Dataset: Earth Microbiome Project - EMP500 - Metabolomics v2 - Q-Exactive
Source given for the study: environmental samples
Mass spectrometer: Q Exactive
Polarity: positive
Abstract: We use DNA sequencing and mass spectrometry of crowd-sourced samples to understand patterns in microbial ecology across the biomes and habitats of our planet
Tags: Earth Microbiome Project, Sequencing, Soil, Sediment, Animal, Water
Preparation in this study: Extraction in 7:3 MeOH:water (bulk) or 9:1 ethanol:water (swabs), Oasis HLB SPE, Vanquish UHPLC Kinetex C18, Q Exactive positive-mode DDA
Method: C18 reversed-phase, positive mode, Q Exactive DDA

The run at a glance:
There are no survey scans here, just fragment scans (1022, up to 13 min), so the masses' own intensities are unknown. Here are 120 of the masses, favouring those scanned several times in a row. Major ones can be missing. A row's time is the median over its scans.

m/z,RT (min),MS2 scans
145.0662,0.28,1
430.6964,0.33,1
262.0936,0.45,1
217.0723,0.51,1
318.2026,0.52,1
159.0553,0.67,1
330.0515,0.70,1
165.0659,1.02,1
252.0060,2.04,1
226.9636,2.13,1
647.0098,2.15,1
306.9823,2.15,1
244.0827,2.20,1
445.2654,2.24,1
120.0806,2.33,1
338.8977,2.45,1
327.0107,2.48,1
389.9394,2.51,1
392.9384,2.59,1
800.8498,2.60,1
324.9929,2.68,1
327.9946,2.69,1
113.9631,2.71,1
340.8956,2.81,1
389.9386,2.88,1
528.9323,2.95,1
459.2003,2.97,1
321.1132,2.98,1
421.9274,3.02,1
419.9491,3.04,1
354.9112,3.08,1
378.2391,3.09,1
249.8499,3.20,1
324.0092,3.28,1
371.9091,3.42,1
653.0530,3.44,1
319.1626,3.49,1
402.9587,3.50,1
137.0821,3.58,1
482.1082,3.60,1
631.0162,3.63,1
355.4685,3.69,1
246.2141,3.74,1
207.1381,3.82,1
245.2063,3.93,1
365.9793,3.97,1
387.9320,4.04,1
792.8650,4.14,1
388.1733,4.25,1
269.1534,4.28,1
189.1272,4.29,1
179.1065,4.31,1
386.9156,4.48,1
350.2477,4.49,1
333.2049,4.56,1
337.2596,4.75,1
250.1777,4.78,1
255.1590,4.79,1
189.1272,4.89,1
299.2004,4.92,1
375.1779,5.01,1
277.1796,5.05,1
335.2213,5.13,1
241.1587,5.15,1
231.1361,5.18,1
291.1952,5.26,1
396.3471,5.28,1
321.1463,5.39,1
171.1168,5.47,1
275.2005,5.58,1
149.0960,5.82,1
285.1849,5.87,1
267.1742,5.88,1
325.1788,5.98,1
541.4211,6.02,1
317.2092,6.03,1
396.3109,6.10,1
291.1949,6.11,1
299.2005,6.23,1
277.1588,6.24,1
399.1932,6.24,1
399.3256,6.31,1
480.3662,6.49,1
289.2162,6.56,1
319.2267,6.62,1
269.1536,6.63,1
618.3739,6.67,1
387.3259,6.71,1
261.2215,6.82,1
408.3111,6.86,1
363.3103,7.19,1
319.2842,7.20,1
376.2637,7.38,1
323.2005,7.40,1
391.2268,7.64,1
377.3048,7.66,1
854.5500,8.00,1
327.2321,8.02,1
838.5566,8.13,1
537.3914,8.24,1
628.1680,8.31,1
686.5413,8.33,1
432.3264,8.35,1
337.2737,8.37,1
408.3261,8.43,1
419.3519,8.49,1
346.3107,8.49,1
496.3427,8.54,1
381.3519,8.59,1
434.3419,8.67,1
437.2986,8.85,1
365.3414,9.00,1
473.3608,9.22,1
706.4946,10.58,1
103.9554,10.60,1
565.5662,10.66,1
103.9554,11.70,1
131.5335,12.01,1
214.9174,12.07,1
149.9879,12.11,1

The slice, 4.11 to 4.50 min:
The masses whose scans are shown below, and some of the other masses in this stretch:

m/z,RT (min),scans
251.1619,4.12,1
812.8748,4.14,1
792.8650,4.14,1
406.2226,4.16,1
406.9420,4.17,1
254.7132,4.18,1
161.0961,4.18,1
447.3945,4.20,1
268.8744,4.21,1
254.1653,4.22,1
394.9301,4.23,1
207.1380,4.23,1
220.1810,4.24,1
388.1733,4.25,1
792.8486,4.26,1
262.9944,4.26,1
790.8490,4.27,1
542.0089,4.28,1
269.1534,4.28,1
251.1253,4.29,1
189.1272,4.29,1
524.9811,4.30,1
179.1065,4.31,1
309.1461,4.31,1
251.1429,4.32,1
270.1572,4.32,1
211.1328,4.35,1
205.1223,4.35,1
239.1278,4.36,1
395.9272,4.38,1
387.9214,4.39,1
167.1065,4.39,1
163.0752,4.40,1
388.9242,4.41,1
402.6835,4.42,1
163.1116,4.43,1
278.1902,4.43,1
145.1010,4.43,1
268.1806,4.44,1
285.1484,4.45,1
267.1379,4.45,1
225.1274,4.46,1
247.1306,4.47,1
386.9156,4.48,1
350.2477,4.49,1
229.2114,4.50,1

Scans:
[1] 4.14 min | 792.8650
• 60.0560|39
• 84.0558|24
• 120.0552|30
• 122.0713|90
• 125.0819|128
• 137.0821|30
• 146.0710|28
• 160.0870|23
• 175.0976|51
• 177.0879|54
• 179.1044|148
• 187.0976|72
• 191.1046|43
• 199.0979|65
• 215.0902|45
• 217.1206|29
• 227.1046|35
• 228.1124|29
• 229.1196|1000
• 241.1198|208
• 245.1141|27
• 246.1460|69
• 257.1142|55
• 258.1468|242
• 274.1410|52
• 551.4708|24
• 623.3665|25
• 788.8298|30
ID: Low-mass fragments fit 125.0819 C5H9N4+, 122.0713 C6H8N3+.

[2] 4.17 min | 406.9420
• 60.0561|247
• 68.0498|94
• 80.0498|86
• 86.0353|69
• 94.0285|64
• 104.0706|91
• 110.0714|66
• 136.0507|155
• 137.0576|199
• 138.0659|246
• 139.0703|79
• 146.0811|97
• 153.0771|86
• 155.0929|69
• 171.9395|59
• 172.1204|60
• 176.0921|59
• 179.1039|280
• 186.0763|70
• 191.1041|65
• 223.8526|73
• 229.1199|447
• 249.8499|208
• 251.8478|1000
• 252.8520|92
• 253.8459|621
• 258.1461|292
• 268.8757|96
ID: Low-mass fragments fit 155.0929 C6H11N4O+, 153.0771 C6H9N4O+, 146.0811 C6H12NO3+, 138.0659 C6H8N3O+, 110.0714 C5H8N3+, 104.0706 C4H10NO2+, 94.0285 C5H4NO+, 80.0498 C5H6N+, 68.0498 C4H6N+.

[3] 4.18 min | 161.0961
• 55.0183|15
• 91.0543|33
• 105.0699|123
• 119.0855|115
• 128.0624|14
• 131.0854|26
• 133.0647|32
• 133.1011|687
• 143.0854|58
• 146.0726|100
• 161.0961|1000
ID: The ion is C11H13O+.
Annotated peaks:
91.0543: C7H7+ (C4H6O lost)
105.0699: C8H9+ (C3H4O lost)
119.0855: C9H11+ (C2H2O lost)
133.0647: C9H9O+ (C2H4 lost)
133.1011: C10H13+ (CO lost)
143.0854: C11H11+ (H2O lost)
146.0726: C10H10O+•
161.0961: C11H13O+ precursor

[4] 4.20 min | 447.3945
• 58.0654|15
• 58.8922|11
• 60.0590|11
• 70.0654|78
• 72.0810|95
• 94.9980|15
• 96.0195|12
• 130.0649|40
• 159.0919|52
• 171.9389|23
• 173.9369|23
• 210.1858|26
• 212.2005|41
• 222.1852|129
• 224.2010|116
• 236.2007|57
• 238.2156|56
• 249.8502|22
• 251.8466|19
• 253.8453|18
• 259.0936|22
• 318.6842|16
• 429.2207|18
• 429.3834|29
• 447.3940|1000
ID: Tentative composition C28H51N2O2+.
Annotated peaks:
58.0654: C3H8N+
70.0654: C4H8N+
72.0810: C4H10N+
130.0649: C9H8N+
159.0919: C10H11N2+
210.1858: C13H24NO+
212.2005: C13H26NO+
222.1852: C14H24NO+
224.2010: C14H26NO+
236.2007: C15H26NO+
429.3834: C28H49N2O+ (H2O lost)
447.3940: C28H51N2O2+ precursor

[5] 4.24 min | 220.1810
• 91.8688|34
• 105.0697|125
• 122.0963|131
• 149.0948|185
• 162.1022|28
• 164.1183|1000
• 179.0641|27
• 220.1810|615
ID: The ion is C13H22N3+.
Annotated peaks:
105.0697: C8H9+
122.0963: C8H12N+ (C5H10N2 lost)
149.0948: C8H11N3+•
164.1183: C9H14N3+ (C4H8 lost)
220.1810: C13H22N3+ precursor

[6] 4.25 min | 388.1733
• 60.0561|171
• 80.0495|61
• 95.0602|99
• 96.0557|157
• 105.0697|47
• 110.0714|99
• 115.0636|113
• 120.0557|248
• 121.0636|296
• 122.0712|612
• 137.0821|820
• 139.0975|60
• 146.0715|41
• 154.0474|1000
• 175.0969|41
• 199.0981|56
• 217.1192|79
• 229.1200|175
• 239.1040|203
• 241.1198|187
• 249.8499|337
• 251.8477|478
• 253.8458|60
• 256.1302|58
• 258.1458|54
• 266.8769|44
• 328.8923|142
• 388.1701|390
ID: Low-mass fragments fit 139.0975 C6H11N4+, 137.0821 C6H9N4+, 122.0712 C6H8N3+, 120.0557 C6H6N3+, 110.0714 C5H8N3+, 96.0557 C4H6N3+, 95.0602 C5H7N2+, 80.0495 C5H6N+.

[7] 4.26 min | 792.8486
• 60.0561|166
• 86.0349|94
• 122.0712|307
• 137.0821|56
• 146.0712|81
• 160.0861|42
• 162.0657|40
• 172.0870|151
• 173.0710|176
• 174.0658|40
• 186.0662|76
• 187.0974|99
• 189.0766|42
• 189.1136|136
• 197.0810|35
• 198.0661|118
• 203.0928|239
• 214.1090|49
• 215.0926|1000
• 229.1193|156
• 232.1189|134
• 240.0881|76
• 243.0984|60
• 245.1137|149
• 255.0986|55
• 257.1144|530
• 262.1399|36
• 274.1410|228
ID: Low-mass fragments fit 172.0870 C10H10N3+, 146.0712 C8H8N3+, 137.0821 C6H9N4+, 122.0712 C6H8N3+.

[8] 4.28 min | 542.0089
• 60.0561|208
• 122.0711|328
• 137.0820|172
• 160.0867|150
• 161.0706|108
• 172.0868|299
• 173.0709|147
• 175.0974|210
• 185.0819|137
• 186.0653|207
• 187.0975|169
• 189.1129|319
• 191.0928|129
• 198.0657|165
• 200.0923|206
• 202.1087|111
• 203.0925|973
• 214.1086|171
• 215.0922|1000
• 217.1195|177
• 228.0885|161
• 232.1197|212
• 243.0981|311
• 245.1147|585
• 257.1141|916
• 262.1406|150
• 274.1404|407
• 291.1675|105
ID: Low-mass fragments fit 172.0868 C10H10N3+, 161.0706 C9H9N2O+, 160.0867 C9H10N3+, 137.0820 C6H9N4+, 122.0711 C6H8N3+.

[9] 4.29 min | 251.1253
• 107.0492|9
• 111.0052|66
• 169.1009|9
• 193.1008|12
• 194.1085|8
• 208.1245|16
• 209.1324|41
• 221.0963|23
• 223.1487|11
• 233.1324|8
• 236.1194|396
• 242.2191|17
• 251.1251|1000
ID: Tentative composition C12H20NaO4+. Another ion of the same compound would help confirm this.

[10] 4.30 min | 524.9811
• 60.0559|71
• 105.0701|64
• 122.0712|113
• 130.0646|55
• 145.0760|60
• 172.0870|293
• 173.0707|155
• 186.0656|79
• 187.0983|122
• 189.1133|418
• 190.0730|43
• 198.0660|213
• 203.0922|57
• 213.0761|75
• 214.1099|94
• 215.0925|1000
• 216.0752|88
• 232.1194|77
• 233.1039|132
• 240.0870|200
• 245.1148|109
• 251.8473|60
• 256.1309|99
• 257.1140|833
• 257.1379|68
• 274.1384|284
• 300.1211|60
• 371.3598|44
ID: Low-mass fragments fit 172.0870 C10H10N3+, 145.0760 C9H9N2+, 122.0712 C6H8N3+, 105.0701 C8H9+.

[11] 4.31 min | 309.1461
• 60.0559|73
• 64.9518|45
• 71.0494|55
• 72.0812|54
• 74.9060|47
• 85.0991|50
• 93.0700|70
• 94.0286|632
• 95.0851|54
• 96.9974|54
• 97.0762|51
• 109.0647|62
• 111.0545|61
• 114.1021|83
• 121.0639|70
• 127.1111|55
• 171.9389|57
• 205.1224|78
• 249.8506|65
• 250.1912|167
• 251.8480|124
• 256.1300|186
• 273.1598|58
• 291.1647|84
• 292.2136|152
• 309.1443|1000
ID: The ion is C18H22NaO3+. Another ion of the same compound would help confirm this.

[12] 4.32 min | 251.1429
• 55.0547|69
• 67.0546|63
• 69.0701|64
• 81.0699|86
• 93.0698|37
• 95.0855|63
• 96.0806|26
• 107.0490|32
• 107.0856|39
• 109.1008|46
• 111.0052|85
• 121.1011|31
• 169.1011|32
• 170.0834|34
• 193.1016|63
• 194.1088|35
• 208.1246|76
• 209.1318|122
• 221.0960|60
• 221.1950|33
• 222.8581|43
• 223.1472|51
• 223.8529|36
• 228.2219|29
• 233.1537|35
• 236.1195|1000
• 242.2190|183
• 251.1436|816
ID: The ion is C18H19O+.
Annotated peaks:
55.0547: C4H7+
67.0546: C5H7+
69.0701: C5H9+
81.0699: C6H9+
95.0855: C7H11+
109.1008: C8H13+
193.1016: C15H13+ (C3H6O lost)
209.1318: C16H17+ (C2H2O lost)
221.0960: C16H13O+ (C2H6 lost)
236.1195: C17H16O+•
251.1436: C18H19O+ precursor

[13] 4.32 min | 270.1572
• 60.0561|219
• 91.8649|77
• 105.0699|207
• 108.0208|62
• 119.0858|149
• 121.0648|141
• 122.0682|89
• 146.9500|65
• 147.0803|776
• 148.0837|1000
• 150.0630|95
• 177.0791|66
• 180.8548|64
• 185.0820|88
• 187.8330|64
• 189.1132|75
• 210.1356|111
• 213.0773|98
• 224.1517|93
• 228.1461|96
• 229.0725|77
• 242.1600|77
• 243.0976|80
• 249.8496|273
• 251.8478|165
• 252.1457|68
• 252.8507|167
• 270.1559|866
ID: The ion is C18H21O2+. What was isolated is the M+1 isotope of that ion.

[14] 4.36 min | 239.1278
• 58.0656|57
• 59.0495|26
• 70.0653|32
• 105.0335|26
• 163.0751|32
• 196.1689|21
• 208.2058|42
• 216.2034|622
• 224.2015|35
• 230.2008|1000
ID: The ion is C13H19O4+. A better scan would help confirm this. Much of the strong signal is not assigned to this ion.

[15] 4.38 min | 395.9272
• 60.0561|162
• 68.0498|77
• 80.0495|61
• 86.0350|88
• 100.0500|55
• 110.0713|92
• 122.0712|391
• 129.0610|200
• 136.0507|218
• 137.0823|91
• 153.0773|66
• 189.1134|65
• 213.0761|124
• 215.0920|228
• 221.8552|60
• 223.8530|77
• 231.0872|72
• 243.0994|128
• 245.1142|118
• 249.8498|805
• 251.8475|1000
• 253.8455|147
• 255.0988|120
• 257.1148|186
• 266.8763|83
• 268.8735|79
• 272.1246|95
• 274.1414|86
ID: Low-mass fragments fit 153.0773 C6H9N4O+, 137.0823 C6H9N4+, 122.0712 C6H8N3+, 110.0713 C5H8N3+, 80.0495 C5H6N+, 68.0498 C4H6N+.

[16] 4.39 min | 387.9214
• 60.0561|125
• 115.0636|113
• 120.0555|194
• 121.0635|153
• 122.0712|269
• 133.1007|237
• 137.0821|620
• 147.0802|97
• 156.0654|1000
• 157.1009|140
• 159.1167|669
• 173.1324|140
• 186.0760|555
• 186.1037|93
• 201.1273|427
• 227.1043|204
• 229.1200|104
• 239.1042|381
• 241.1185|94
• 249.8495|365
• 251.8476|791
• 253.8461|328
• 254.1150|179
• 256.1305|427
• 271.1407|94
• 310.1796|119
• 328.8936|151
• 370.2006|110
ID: Low-mass fragments fit 173.1324 C13H17+, 159.1167 C12H15+, 157.1009 C12H13+, 156.0654 C7H10NO3+, 147.0802 C10H11O+, 137.0821 C6H9N4+, 133.1007 C10H13+, 122.0712 C6H8N3+, 120.0555 C6H6N3+.

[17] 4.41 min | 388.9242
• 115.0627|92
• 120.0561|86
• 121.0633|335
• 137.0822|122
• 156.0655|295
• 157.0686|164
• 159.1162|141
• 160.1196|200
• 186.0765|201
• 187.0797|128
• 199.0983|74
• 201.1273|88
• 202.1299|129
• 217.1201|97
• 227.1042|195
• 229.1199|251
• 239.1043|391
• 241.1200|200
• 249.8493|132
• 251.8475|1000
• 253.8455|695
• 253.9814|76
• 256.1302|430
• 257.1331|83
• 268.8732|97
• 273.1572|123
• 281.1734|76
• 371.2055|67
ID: Low-mass fragments fit 156.0655 C7H10NO3+, 137.0822 C6H9N4+, 120.0561 C6H6N3+.

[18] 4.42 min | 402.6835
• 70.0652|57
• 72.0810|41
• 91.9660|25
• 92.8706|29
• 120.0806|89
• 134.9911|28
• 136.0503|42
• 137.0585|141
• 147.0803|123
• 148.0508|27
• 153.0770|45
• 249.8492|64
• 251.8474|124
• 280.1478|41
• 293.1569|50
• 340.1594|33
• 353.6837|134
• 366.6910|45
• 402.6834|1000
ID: Low-mass fragments fit 153.0770 C6H9N4O+, 120.0806 C8H10N+, 72.0810 C4H10N+, 70.0652 C4H8N+. Possible markers: 120.0806 (phenylalanine immonium), 70.0652 (proline immonium).

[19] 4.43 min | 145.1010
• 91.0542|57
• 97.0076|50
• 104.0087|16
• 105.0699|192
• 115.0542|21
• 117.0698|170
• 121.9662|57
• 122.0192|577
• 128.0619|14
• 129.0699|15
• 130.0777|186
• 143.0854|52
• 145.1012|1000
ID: The ion is C11H13+.

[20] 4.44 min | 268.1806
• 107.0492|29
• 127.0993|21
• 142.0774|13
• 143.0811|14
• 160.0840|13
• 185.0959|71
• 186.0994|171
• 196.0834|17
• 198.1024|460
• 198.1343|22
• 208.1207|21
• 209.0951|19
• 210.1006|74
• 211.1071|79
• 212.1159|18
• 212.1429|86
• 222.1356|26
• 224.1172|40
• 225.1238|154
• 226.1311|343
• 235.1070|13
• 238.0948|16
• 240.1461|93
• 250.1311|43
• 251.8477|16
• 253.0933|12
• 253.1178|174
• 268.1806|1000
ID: Tentative composition C17H22N3+.

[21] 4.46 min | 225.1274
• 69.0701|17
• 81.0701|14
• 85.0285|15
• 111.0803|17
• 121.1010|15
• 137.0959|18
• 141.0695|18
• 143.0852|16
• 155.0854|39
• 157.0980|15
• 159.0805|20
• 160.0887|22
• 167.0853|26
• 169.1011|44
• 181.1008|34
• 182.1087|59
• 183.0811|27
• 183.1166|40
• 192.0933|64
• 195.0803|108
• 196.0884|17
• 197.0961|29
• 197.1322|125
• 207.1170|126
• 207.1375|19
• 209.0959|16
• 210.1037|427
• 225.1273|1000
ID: The ion is C16H17O+.
Annotated peaks:
137.0959: C9H13O+ (C7H4 lost)
141.0695: C11H9+ (C5H8O lost)
155.0854: C12H11+ (C4H6O lost)
159.0805: C11H11O+ (C5H6 lost)
167.0853: C13H11+ (C3H6O lost)
169.1011: C13H13+ (C3H4O lost)
181.1008: C14H13+ (C2H4O lost)
182.1087: C14H14+•
183.0811: C13H11O+ (C3H6 lost)
183.1166: C14H15+ (C2H2O lost)
192.0933: C15H12+•
195.0803: C14H11O+ (C2H6 lost)
197.0961: C14H13O+ (C2H4 lost)
197.1322: C15H17+ (CO lost)
207.1170: C16H15+ (H2O lost)
210.1037: C15H14O+•
225.1273: C16H17O+ precursor

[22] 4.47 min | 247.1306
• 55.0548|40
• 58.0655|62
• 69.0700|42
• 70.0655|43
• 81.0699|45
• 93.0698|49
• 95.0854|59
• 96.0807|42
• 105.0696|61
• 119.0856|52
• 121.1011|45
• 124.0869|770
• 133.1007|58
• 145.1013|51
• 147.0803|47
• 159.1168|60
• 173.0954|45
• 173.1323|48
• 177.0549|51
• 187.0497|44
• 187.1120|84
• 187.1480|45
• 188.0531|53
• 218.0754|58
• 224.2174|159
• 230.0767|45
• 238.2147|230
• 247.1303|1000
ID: The ion is C13H20NaO3+. Another ion of the same compound would help confirm this.
Annotated peaks:
55.0548: C4H7+
69.0700: C5H9+
81.0699: C6H9+
93.0698: C7H9+
95.0854: C7H11+
105.0696: C8H9+
119.0856: C9H11+
121.1011: C9H13+
133.1007: C10H13+
145.1013: C11H13+
147.0803: C10H11O+
159.1168: C12H15+
173.0954: C12H13O+
173.1323: C13H17+
187.1120: C13H15O+
247.1303: C13H20NaO3+ precursor

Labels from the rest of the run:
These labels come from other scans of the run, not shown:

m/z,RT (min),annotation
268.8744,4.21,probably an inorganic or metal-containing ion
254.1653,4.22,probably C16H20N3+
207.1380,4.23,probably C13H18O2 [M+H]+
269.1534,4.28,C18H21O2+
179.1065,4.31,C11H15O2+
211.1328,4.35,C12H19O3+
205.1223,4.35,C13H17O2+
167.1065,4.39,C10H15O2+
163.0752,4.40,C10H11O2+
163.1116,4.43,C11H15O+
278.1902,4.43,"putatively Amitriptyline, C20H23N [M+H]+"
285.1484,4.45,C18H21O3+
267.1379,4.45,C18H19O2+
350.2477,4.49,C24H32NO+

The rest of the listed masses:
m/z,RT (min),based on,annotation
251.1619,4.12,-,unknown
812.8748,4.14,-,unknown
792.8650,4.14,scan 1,unknown
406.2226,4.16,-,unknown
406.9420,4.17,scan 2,unknown
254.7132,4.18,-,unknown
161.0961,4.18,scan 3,C11H13O+
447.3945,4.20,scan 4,tentatively C28H51N2O2+
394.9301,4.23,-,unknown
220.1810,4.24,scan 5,C13H22N3+
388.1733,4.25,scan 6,unknown
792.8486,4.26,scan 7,unknown
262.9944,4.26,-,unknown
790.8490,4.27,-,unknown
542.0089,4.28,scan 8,unknown
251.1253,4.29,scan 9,tentatively C12H20NaO4+
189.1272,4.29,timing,probably [M+H-H2O]+ of the molecule that gives 207.1380 (C13H18O2)
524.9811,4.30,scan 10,unknown
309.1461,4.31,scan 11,probably C18H22NaO3+
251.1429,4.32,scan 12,C18H19O+
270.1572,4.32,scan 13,perhaps an isotope peak of C18H21O2+
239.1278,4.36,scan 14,probably C13H19O4+ (the spectrum may be mixed)
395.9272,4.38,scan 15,unknown
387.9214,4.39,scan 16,unknown
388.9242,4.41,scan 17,unknown
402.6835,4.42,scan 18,unknown
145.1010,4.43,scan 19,probably C11H13+
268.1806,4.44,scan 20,tentatively C17H22N3+
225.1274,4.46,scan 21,C16H17O+
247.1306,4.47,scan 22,probably C13H20NaO3+
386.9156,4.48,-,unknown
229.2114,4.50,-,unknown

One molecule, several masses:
- At 4.23 min, 2 masses probably come from one molecule, C13H18O2: 207.1380 [M+H]+ and 189.1272 [M+H-H2O]+.